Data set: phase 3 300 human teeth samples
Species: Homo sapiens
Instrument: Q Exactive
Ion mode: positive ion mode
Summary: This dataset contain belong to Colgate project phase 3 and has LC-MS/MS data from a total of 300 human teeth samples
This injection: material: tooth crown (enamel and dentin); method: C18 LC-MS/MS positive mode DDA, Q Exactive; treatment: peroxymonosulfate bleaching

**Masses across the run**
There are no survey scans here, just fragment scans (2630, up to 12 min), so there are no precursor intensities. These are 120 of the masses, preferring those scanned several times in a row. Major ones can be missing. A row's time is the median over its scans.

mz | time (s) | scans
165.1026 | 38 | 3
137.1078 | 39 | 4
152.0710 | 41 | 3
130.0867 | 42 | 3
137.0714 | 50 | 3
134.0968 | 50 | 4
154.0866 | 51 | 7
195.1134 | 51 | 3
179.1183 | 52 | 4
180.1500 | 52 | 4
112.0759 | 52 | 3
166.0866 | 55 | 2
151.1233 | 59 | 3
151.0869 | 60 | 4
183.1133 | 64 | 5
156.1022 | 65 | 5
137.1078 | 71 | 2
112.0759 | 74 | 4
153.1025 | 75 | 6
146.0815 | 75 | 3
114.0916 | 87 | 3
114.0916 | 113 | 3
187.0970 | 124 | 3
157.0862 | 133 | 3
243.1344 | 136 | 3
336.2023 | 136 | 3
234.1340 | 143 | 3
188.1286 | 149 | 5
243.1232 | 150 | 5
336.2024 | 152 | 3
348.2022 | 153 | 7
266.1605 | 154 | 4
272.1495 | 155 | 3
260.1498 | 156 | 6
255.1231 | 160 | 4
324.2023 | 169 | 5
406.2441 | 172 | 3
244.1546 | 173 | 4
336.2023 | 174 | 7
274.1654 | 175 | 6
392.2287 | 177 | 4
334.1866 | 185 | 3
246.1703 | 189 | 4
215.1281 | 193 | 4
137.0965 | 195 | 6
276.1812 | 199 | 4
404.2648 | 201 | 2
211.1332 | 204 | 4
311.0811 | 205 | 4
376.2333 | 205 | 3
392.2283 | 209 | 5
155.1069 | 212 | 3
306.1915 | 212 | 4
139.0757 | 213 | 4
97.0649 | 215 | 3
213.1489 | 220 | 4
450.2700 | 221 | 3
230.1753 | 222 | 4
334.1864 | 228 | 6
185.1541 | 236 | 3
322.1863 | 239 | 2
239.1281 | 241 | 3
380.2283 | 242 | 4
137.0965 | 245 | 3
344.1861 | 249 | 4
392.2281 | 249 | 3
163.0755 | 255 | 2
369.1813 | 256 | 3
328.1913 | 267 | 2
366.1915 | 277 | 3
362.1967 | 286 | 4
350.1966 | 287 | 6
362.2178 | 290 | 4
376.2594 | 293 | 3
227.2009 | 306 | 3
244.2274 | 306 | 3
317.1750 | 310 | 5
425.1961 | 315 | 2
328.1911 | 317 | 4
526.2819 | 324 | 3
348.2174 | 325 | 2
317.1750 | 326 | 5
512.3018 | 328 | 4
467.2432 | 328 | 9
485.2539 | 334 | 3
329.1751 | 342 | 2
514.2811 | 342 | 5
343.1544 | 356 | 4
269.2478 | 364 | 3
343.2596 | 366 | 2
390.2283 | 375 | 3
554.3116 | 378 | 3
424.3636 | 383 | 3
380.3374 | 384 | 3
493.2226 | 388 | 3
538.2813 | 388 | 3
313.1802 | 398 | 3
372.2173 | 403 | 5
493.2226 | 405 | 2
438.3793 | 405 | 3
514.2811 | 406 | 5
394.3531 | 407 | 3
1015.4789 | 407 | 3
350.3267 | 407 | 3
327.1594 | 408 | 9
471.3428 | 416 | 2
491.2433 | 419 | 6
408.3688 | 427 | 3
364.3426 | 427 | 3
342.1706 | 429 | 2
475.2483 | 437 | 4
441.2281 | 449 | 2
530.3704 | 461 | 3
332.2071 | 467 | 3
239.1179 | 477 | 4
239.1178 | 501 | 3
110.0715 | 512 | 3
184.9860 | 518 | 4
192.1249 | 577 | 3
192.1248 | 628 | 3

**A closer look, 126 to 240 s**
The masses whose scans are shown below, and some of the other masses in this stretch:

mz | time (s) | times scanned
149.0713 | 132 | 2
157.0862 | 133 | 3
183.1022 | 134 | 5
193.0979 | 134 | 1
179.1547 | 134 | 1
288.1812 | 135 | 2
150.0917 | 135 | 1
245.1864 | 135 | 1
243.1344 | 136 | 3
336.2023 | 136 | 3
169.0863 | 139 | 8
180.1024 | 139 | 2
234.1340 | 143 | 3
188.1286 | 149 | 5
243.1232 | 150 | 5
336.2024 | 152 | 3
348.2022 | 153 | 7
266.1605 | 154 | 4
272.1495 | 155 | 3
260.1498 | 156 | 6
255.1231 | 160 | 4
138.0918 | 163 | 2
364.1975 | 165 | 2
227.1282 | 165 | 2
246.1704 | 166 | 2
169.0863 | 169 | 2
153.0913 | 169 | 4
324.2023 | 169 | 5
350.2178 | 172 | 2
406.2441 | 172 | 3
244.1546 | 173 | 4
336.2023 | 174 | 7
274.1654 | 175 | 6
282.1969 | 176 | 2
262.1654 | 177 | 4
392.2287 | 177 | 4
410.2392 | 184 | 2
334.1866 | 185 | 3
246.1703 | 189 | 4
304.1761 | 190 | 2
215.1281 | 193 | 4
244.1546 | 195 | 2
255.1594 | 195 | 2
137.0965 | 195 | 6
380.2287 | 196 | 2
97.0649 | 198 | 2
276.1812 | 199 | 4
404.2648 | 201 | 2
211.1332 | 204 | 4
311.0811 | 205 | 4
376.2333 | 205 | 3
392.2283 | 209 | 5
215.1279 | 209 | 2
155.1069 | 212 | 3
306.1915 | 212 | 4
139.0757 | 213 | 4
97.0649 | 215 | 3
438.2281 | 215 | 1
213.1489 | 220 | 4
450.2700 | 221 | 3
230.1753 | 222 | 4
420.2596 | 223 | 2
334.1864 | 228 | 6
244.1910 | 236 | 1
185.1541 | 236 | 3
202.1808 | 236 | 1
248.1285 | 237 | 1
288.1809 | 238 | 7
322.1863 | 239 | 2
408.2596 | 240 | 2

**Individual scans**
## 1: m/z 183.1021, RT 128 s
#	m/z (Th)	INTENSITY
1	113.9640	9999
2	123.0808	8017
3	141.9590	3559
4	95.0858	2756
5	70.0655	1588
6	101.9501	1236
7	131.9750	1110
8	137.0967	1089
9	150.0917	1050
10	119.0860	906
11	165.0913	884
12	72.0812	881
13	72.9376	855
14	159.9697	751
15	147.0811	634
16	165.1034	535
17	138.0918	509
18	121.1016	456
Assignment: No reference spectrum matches. No formula scored well. Precursor loses CH2O2 to 137.0967. Small ions: 138.0918 C8H12NO+, 137.0967 C9H13O+, 119.0860 C9H11+, 95.0858 C7H11+, 72.0812 C4H10N+.

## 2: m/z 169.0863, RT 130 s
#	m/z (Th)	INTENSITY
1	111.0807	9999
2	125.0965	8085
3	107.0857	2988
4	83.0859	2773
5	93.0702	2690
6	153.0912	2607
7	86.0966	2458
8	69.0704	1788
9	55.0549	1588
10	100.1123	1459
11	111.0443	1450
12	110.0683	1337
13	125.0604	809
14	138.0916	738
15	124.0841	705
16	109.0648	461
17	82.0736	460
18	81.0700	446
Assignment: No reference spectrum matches. No formula scored well. Precursor loses CO2 to 125.0965, C3H2O3 to 83.0859. Small ions: 125.0965 C8H13O+, 125.0604 C7H9O2+, 111.0807 C7H11O+, 111.0443 C6H7O2+, 107.0857 C8H11+, 93.0702 C7H9+, 83.0859 C6H11+, 69.0704 C5H9+.

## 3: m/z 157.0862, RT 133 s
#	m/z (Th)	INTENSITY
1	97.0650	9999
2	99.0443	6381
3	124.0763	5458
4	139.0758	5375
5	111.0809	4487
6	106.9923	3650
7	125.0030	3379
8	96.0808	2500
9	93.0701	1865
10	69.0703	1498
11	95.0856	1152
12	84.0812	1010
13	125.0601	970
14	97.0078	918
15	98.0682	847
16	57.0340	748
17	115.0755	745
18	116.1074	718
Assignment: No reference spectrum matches. No formula scored well. Precursor loses H2O to 139.0758, CH2O2 to 111.0809, C2H4O2 to 97.0650, CH2O2 + H2O to 93.0701. Small ions: 139.0758 C8H11O2+, 125.0601 C7H9O2+, 115.0755 C6H11O2+, 111.0809 C7H11O+, 99.0443 C5H7O2+, 97.0650 C6H9O+, 96.0808 C6H10N+, 95.0856 C7H11+, 93.0701 C7H9+, 84.0812 C5H10N+, 69.0703 C5H9+, 57.0340 C3H5O+.

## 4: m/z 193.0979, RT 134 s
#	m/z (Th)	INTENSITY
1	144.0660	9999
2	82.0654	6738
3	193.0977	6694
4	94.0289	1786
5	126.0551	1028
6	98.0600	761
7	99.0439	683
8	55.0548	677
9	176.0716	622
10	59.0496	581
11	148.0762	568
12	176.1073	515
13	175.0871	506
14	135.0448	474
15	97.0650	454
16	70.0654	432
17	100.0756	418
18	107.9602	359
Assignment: Best ion formula, uncertain: C10H13N2O2+.

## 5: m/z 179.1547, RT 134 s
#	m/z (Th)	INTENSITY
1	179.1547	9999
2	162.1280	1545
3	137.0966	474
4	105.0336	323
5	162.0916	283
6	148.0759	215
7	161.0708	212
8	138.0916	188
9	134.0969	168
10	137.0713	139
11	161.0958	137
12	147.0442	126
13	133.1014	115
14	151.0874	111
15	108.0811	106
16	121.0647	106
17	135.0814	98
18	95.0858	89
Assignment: Best ion formula, uncertain: C11H19N2+. Estimated probability 0.77.
Peak assignments:
  m/z 95.0858 C7H11+
  m/z 108.0811 C7H10N+
  m/z 133.1014 C10H13+
  m/z 134.0969 C9H12N+
  m/z 162.1280 C11H16N+
  m/z 179.1547 precursor

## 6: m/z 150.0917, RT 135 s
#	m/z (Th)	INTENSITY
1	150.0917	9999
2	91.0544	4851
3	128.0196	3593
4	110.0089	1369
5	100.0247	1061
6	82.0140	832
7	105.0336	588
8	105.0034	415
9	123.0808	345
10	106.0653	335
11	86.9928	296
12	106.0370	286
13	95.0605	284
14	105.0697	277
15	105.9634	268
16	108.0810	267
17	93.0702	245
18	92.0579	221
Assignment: Ion formula C9H12NO+; adduct and structure open.

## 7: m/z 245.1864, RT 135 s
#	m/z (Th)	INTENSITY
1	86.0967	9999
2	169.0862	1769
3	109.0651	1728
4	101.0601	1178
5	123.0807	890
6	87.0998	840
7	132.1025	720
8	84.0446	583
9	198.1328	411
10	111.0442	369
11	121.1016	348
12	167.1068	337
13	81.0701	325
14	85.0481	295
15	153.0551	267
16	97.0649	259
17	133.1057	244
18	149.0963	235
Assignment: [M+H]+ of C12H24N2O3; a weak lead is Leucylleucine, CC(C)CC(N)C(=O)NC(CC(C)C)C(=O)O or something close to it. Estimated probability 0.67. Class: Carboxylic acids and derivatives.
Peak assignments:
  m/z 84.0446 C4H6NO+
  m/z 86.0967 C5H12N+
  m/z 101.0601 C5H9O2+
  m/z 109.0651 C7H9O+
  m/z 132.1025 C6H14NO2+

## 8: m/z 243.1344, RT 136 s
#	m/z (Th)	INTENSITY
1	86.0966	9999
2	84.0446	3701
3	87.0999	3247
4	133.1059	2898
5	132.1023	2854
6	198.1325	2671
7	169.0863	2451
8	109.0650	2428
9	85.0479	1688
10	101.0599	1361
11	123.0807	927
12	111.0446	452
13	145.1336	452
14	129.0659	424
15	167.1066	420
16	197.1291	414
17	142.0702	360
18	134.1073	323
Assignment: Likely formula C11H18N2O4 ([M+H]+, ion C11H19N2O4+). Estimated probability 0.79. Class: Carboxylic acids and derivatives.
Peak assignments:
  m/z 84.0446 C4H6NO+
  m/z 86.0966 C5H12N+
  m/z 101.0599 C5H9O2+
  m/z 109.0650 C7H9O+
  m/z 111.0446 C6H7O2+
  m/z 129.0659 C5H9N2O2+
  m/z 132.1023 C6H14NO2+
  m/z 145.1336 C7H17N2O+
  m/z 167.1066 C10H15O2+
  m/z 169.0863 C9H13O3+
  m/z 197.1291 C10H17N2O2+

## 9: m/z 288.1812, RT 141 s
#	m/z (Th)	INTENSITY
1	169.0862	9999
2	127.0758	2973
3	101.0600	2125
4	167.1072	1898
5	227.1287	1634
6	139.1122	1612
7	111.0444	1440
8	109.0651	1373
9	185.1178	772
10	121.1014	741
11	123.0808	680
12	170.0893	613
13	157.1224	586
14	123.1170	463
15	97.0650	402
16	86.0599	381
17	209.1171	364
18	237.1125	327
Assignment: Likely formula C14H22O5 ([M+NH4]+, ion C14H26NO5+). Estimated probability 0.75.
Peak assignments:
  m/z 97.0650 C6H9O+
  m/z 101.0600 C5H9O2+
  m/z 109.0651 C7H9O+
  m/z 111.0444 C6H7O2+
  m/z 121.1014 C9H13+
  m/z 123.1170 C9H15+
  m/z 127.0758 C7H11O2+
  m/z 139.1122 C9H15O+
  m/z 157.1224 C9H17O2+
  m/z 167.1072 C10H15O2+
  m/z 169.0862 C9H13O3+
  m/z 185.1178 C10H17O3+
  m/z 227.1287 C12H19O4+

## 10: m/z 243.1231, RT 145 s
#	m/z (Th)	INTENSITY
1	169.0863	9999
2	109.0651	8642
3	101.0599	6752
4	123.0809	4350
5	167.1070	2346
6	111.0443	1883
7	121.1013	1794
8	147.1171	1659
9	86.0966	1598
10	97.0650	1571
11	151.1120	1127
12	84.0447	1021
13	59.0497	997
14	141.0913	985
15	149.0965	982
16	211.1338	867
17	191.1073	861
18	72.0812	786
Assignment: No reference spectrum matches. No formula scored well. Precursor loses C6H10O4 to 97.0650. Small ions: 169.0863 C9H13O3+, 167.1070 C10H15O2+, 151.1120 C10H15O+, 149.0965 C10H13O+, 141.0913 C8H13O2+, 121.1013 C9H13+, 111.0443 C6H7O2+, 109.0651 C7H9O+, 101.0599 C5H9O2+, 97.0650 C6H9O+, 86.0966 C5H12N+, 84.0447 C4H6NO+, 72.0812 C4H10N+, 59.0497 C3H7O+. Commonly read as 86.0966 (leucine or isoleucine immonium), though other structures fit.

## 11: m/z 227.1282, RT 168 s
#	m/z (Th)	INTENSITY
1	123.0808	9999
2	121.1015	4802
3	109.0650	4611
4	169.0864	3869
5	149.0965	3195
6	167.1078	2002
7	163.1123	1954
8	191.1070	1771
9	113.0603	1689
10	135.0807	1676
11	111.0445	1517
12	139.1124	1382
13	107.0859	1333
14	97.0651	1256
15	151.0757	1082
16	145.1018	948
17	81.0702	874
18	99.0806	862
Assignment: Ion formula C12H19O4+; adduct and structure open. Estimated probability 1.00.
Peak assignments:
  m/z 81.0702 C6H9+
  m/z 97.0651 C6H9O+
  m/z 99.0806 C6H11O+
  m/z 107.0859 C8H11+
  m/z 109.0650 C7H9O+
  m/z 111.0445 C6H7O2+
  m/z 113.0603 C6H9O2+
  m/z 121.1015 C9H13+
  m/z 135.0807 C9H11O+
  m/z 139.1124 C9H15O+
  m/z 145.1018 C11H13+
  m/z 149.0965 C10H13O+
  m/z 151.0757 C9H11O2+
  m/z 163.1123 C11H15O+
  m/z 167.1078 C10H15O2+
  m/z 169.0864 C9H13O3+
  m/z 191.1070 C12H15O2+

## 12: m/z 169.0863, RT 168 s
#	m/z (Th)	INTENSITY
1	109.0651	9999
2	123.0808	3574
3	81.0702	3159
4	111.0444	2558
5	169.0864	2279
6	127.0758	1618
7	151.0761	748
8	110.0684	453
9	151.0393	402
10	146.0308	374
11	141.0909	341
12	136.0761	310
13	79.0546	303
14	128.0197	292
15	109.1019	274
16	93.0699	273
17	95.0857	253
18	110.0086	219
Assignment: Ion formula C9H13O3+; adduct and structure open. Estimated probability 1.00.
Peak assignments:
  m/z 81.0702 C6H9+
  m/z 109.0651 C7H9O+
  m/z 111.0444 C6H7O2+
  m/z 127.0758 C7H11O2+
  m/z 151.0761 C9H11O2+
  m/z 169.0864 precursor

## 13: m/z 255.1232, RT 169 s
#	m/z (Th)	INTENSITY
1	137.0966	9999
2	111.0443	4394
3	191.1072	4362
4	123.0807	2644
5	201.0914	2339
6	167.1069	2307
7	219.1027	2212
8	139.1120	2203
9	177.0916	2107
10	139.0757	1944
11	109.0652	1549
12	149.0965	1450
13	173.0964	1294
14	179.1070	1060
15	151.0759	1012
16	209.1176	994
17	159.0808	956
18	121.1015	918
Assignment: Likely formula C13H18O5 ([M+H]+, ion C13H19O5+). Estimated probability 0.95.
Peak assignments:
  m/z 109.0652 C7H9O+
  m/z 111.0443 C6H7O2+
  m/z 121.1015 C9H13+
  m/z 137.0966 C9H13O+
  m/z 139.0757 C8H11O2+
  m/z 139.1120 C9H15O+
  m/z 149.0965 C10H13O+
  m/z 151.0759 C9H11O2+
  m/z 159.0808 C11H11O+
  m/z 167.1069 C10H15O2+
  m/z 173.0964 C12H13O+
  m/z 177.0916 C11H13O2+
  m/z 179.1070 C11H15O2+
  m/z 191.1072 C12H15O2+
  m/z 201.0914 C13H13O2+
  m/z 209.1176 C12H17O3+
  m/z 219.1027 C13H15O3+

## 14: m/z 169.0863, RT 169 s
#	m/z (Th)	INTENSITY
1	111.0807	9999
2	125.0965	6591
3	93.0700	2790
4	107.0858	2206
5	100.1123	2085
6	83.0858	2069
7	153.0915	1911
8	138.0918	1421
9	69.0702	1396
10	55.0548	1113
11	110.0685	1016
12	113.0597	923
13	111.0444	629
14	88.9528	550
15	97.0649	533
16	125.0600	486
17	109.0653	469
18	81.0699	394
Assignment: Ion formula C9H13O3+; adduct and structure open. Estimated probability 1.00.
Peak assignments:
  m/z 55.0548 C4H7+
  m/z 69.0702 C5H9+
  m/z 83.0858 C6H11+
  m/z 93.0700 C7H9+
  m/z 97.0649 C6H9O+
  m/z 107.0858 C8H11+
  m/z 109.0653 C7H9O+
  m/z 111.0444 C6H7O2+
  m/z 111.0807 C7H11O+
  m/z 113.0597 C6H9O2+
  m/z 125.0600 C7H9O2+
  m/z 125.0965 C8H13O+

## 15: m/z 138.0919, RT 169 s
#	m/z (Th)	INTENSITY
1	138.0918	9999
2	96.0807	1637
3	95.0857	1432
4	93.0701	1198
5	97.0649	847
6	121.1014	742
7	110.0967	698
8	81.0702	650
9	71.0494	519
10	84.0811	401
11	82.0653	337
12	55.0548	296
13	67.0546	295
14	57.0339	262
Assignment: Ion formula C8H12NO+; adduct and structure open. Estimated probability 0.96.
Peak assignments:
  m/z 55.0548 C4H7+
  m/z 57.0339 C3H5O+
  m/z 67.0546 C5H7+
  m/z 71.0494 C4H7O+
  m/z 81.0702 C6H9+
  m/z 82.0653 C5H8N+
  m/z 84.0811 C5H10N+
  m/z 93.0701 C7H9+
  m/z 95.0857 C7H11+
  m/z 96.0807 C6H10N+
  m/z 97.0649 C6H9O+
  m/z 110.0967 C7H12N+
  m/z 138.0918 precursor

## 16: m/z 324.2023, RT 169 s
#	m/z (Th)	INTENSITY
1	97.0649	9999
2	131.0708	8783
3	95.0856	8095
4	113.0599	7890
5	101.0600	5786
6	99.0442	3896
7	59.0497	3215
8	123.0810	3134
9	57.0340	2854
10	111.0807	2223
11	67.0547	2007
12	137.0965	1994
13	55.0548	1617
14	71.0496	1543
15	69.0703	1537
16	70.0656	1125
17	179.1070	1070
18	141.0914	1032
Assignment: Likely formula C14H26O7 ([M+NH4]+, ion C14H30NO7+). Estimated probability 0.92.
Peak assignments:
  m/z 55.0548 C4H7+
  m/z 57.0340 C3H5O+
  m/z 59.0497 C3H7O+
  m/z 67.0547 C5H7+
  m/z 69.0703 C5H9+
  m/z 71.0496 C4H7O+
  m/z 95.0856 C7H11+
  m/z 97.0649 C6H9O+
  m/z 99.0442 C5H7O2+
  m/z 101.0600 C5H9O2+
  m/z 111.0807 C7H11O+
  m/z 113.0599 C6H9O2+
  m/z 131.0708 C6H11O3+
  m/z 137.0965 C9H13O+
  m/z 141.0914 C8H13O2+
  m/z 179.1070 C11H15O2+

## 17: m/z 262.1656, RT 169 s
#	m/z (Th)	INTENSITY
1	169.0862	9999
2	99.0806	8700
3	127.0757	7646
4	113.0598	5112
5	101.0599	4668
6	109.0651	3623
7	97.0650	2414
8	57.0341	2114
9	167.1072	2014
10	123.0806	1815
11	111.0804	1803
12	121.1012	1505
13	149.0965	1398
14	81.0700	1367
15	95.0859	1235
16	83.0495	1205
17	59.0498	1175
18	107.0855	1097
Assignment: Likely formula C12H20O5 ([M+NH4]+, ion C12H24NO5+). Estimated probability 0.95.
Peak assignments:
  m/z 57.0341 C3H5O+
  m/z 59.0498 C3H7O+
  m/z 81.0700 C6H9+
  m/z 83.0495 C5H7O+
  m/z 95.0859 C7H11+
  m/z 97.0650 C6H9O+
  m/z 99.0806 C6H11O+
  m/z 101.0599 C5H9O2+
  m/z 107.0855 C8H11+
  m/z 109.0651 C7H9O+
  m/z 111.0804 C7H11O+
  m/z 113.0598 C6H9O2+
  m/z 121.1012 C9H13+
  m/z 127.0757 C7H11O2+
  m/z 149.0965 C10H13O+
  m/z 167.1072 C10H15O2+
  m/z 169.0862 C9H13O3+

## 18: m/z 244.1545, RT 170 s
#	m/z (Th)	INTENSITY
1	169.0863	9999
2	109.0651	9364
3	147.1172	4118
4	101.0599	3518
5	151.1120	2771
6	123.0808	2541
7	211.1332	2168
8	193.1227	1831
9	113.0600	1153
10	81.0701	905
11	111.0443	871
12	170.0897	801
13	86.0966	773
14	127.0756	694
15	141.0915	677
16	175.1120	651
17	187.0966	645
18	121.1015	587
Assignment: Likely formula C12H18O4 ([M+NH4]+, ion C12H22NO4+). Estimated probability 0.90.
Peak assignments:
  m/z 81.0701 C6H9+
  m/z 101.0599 C5H9O2+
  m/z 109.0651 C7H9O+
  m/z 111.0443 C6H7O2+
  m/z 113.0600 C6H9O2+
  m/z 121.1015 C9H13+
  m/z 127.0756 C7H11O2+
  m/z 141.0915 C8H13O2+
  m/z 147.1172 C11H15+
  m/z 151.1120 C10H15O+
  m/z 169.0863 C9H13O3+
  m/z 187.0966 C9H15O4+

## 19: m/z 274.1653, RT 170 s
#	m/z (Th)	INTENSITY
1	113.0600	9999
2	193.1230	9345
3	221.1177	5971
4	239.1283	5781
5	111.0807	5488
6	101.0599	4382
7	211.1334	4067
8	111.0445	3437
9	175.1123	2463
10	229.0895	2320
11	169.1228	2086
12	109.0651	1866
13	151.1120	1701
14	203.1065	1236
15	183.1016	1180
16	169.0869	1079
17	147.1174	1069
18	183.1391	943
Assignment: Ion formula C13H24NO5+; adduct and structure open. Estimated probability 1.00.
Peak assignments:
  m/z 101.0599 C5H9O2+
  m/z 109.0651 C7H9O+
  m/z 111.0445 C6H7O2+
  m/z 111.0807 C7H11O+
  m/z 113.0600 C6H9O2+
  m/z 147.1174 C11H15+
  m/z 151.1120 C10H15O+
  m/z 169.0869 C9H13O3+
  m/z 169.1228 C10H17O2+
  m/z 175.1123 C12H15O+
  m/z 183.1016 C10H15O3+
  m/z 183.1391 C11H19O2+
  m/z 193.1230 C12H17O2+
  m/z 203.1065 C13H15O2+
  m/z 211.1334 C12H19O3+
  m/z 221.1177 C13H17O3+
  m/z 239.1283 C13H19O4+

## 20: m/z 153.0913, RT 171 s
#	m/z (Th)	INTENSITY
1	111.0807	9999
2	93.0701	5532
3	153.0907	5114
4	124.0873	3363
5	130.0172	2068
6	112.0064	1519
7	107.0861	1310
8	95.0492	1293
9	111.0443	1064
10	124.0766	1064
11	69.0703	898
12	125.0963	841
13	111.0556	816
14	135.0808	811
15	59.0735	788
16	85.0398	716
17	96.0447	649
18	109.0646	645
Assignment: Ion formula C9H13O2+; adduct and structure open. Estimated probability 0.99.
Peak assignments:
  m/z 69.0703 C5H9+
  m/z 93.0701 C7H9+
  m/z 95.0492 C6H7O+
  m/z 107.0861 C8H11+
  m/z 109.0646 C7H9O+
  m/z 111.0443 C6H7O2+
  m/z 111.0807 C7H11O+
  m/z 125.0963 C8H13O+
  m/z 135.0808 C9H11O+
  m/z 153.0907 precursor

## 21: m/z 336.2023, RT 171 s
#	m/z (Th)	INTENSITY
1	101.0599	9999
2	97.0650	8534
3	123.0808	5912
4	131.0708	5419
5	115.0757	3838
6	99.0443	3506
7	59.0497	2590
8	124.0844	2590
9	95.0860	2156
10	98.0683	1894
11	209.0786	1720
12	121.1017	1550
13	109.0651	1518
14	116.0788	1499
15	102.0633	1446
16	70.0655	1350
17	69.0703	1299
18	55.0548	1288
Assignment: Likely formula C15H26O7 ([M+NH4]+, ion C15H30NO7+). Estimated probability 0.90.
Peak assignments:
  m/z 55.0548 C4H7+
  m/z 59.0497 C3H7O+
  m/z 69.0703 C5H9+
  m/z 95.0860 C7H11+
  m/z 97.0650 C6H9O+
  m/z 99.0443 C5H7O2+
  m/z 101.0599 C5H9O2+
  m/z 109.0651 C7H9O+
  m/z 115.0757 C6H11O2+
  m/z 121.1017 C9H13+
  m/z 131.0708 C6H11O3+

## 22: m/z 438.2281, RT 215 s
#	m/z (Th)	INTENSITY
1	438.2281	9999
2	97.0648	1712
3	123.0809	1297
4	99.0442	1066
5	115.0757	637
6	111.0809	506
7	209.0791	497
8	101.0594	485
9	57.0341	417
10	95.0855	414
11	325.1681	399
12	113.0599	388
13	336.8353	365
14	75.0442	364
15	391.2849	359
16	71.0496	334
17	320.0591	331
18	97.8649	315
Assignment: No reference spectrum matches. Tentative formulas, best first: C26H32NO5+ 0.80. Top candidate: [M+H]+ of C26H31NO5. Assuming C26H32NO5+: assigned product ions: 115.0757 C6H11O2+, 113.0599 C6H9O2+, 111.0809 C7H11O+, 101.0594 C5H9O2+, 99.0442 C5H7O2+, 97.0648 C6H9O+, 95.0855 C7H11+, 75.0442 C3H7O2+, 71.0496 C4H7O+, 57.0341 C3H5O+.

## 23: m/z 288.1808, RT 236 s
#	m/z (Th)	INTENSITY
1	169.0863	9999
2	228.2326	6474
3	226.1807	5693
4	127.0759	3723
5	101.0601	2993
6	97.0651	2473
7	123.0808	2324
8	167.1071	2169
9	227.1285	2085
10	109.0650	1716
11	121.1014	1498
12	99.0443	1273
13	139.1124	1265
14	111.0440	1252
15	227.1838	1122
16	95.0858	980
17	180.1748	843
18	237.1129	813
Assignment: Ion formula C14H26NO5+; adduct and structure open. Estimated probability 0.97.
Peak assignments:
  m/z 95.0858 C7H11+
  m/z 97.0651 C6H9O+
  m/z 99.0443 C5H7O2+
  m/z 101.0601 C5H9O2+
  m/z 109.0650 C7H9O+
  m/z 111.0440 C6H7O2+
  m/z 121.1014 C9H13+
  m/z 127.0759 C7H11O2+
  m/z 139.1124 C9H15O+
  m/z 167.1071 C10H15O2+
  m/z 169.0863 C9H13O3+
  m/z 180.1748 C12H22N+
  m/z 226.1807 C13H24NO2+
  m/z 227.1285 C12H19O4+

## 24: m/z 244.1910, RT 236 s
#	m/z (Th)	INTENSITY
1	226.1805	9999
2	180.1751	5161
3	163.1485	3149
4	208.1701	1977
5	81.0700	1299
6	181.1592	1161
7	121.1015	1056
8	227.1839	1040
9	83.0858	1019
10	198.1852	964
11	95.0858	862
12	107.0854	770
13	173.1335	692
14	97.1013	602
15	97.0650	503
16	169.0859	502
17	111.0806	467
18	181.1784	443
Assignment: Likely formula C13H25NO3 ([M+H]+, ion C13H26NO3+). Estimated probability 0.97. Class: Fatty Acyls.
Peak assignments:
  m/z 81.0700 C6H9+
  m/z 83.0858 C6H11+
  m/z 95.0858 C7H11+
  m/z 97.0650 C6H9O+
  m/z 97.1013 C7H13+
  m/z 107.0854 C8H11+
  m/z 111.0806 C7H11O+
  m/z 121.1015 C9H13+
  m/z 163.1485 C12H19+
  m/z 173.1335 C13H17+
  m/z 180.1751 C12H22N+
  m/z 181.1592 C12H21O+
  m/z 198.1852 C12H24NO+
  m/z 208.1701 C13H22NO+
  m/z 226.1805 C13H24NO2+
Ranked candidates for C13H25NO3 [M+H]+:
  13-amino-13-oxotridecanoic acid, NC(=O)CCCCCCCCCCCC(=O)O (in silico), p=21%
  not listed, p=79%

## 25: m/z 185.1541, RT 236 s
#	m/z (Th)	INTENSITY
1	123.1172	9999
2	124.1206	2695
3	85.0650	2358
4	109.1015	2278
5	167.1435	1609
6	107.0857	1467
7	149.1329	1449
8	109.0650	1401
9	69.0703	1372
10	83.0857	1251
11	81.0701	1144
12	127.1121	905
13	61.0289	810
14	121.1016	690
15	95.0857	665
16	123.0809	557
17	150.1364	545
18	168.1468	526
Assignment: Likely formula C11H20O2 ([M+H]+, ion C11H21O2+). Estimated probability 0.96.
Peak assignments:
  m/z 61.0289 C2H5O2+
  m/z 69.0703 C5H9+
  m/z 81.0701 C6H9+
  m/z 83.0857 C6H11+
  m/z 85.0650 C5H9O+
  m/z 95.0857 C7H11+
  m/z 107.0857 C8H11+
  m/z 109.1015 C8H13+
  m/z 121.1016 C9H13+
  m/z 123.1172 C9H15+
  m/z 127.1121 C8H15O+
  m/z 149.1329 C11H17+
  m/z 167.1435 C11H19O+

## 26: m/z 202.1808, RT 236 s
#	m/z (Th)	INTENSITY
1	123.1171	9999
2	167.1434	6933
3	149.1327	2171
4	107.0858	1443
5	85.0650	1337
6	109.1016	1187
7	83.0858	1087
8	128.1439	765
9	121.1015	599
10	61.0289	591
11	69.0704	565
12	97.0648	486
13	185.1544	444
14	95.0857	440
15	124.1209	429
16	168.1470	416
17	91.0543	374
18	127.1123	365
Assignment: Comes out with scan 25, and the two masses fit one molecule, C11H20O2, as [M+H]+ there and [M+NH4]+ here. So this ion is probably C11H24NO2+.
Peak assignments:
  m/z 61.0289 C2H5O2+
  m/z 69.0704 C5H9+
  m/z 83.0858 C6H11+
  m/z 85.0650 C5H9O+
  m/z 95.0857 C7H11+
  m/z 97.0648 C6H9O+
  m/z 107.0858 C8H11+
  m/z 109.1016 C8H13+
  m/z 121.1015 C9H13+
  m/z 123.1171 C9H15+
  m/z 149.1327 C11H17+
  m/z 167.1434 C11H19O+
  m/z 185.1544 C11H21O2+

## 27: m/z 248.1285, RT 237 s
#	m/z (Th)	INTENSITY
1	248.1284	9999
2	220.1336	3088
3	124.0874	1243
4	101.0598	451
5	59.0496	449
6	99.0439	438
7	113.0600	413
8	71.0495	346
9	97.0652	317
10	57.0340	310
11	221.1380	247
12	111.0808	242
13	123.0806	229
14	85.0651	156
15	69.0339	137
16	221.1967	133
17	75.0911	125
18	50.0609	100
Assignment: Ion formula C14H18NO3+; adduct and structure open. Estimated probability 0.99.
Peak assignments:
  m/z 57.0340 C3H5O+
  m/z 59.0496 C3H7O+
  m/z 69.0339 C4H5O+
  m/z 71.0495 C4H7O+
  m/z 85.0651 C5H9O+
  m/z 97.0652 C6H9O+
  m/z 99.0439 C5H7O2+
  m/z 101.0598 C5H9O2+
  m/z 111.0808 C7H11O+
  m/z 113.0600 C6H9O2+
  m/z 220.1336 C13H18NO2+
  m/z 248.1284 precursor

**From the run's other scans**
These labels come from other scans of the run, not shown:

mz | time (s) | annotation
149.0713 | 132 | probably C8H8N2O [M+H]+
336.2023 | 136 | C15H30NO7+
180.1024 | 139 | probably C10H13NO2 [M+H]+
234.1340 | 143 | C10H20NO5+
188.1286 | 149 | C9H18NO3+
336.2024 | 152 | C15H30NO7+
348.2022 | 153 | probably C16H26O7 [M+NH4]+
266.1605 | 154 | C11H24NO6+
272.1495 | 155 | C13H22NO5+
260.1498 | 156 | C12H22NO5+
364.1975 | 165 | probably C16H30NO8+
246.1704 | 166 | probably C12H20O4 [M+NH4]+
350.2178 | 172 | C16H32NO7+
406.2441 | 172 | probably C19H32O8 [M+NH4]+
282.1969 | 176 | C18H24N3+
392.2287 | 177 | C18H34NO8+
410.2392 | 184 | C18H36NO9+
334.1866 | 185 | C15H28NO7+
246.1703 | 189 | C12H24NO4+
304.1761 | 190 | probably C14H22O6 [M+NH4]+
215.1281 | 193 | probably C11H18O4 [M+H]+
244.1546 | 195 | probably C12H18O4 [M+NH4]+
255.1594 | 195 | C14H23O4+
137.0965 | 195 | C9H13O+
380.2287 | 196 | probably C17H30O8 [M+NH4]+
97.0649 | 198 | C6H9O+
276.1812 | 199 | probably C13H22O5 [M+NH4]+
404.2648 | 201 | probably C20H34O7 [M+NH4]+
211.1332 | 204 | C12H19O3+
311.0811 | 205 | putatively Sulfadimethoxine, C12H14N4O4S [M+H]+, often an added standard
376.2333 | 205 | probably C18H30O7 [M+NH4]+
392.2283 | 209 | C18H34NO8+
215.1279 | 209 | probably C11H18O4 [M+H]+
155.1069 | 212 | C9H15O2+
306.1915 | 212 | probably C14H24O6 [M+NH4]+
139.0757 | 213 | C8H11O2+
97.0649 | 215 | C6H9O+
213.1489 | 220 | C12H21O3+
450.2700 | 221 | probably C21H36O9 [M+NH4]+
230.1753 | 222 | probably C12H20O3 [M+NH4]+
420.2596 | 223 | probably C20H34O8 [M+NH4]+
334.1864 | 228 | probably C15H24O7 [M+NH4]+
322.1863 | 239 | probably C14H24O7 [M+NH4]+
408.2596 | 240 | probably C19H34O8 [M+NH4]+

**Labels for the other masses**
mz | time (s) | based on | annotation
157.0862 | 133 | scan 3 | unknown
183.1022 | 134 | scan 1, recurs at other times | unknown (perhaps background, or a peak's tail)
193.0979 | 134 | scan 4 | tentatively C10H13N2O2+
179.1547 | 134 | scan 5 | tentatively C11H19N2+
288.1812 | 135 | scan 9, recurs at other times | probably C14H22O5 [M+NH4]+ (perhaps background, or a peak's tail)
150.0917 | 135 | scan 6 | probably C9H12NO+
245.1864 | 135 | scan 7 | tentatively Leucylleucine or an isomer, C12H24N2O3 [M+H]+
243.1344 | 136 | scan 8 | probably C11H18N2O4 [M+H]+
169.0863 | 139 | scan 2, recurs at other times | unknown (perhaps background, or a peak's tail)
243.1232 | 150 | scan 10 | unknown
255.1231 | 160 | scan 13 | probably C13H18O5 [M+H]+
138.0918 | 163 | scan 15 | C8H12NO+
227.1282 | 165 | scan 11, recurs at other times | C12H19O4+ (perhaps background, or a peak's tail)
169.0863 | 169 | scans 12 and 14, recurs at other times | C9H13O3+ (perhaps background, or a peak's tail)
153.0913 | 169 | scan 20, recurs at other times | C9H13O2+ (perhaps background, or a peak's tail)
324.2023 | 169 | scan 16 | probably C14H26O7 [M+NH4]+
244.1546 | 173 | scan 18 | probably C12H18O4 [M+NH4]+
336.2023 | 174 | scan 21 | probably C15H26O7 [M+NH4]+
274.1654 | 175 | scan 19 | C13H24NO5+
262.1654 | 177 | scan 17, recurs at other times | probably C12H20O5 [M+NH4]+ (perhaps background, or a peak's tail)
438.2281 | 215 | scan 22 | unknown
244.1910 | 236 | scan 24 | probably C13H25NO3 [M+H]+
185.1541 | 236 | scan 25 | probably C11H20O2 [M+H]+
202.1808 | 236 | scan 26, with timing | probably [M+NH4]+ of the molecule that gives 185.1541 (C11H20O2)
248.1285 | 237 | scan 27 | C14H18NO3+
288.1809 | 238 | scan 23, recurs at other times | C14H26NO5+ (perhaps background, or a peak's tail)

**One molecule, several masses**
- At 236 s, 2 masses probably come from one molecule, C11H20O2: 185.1541 [M+H]+ and 202.1808 [M+NH4]+.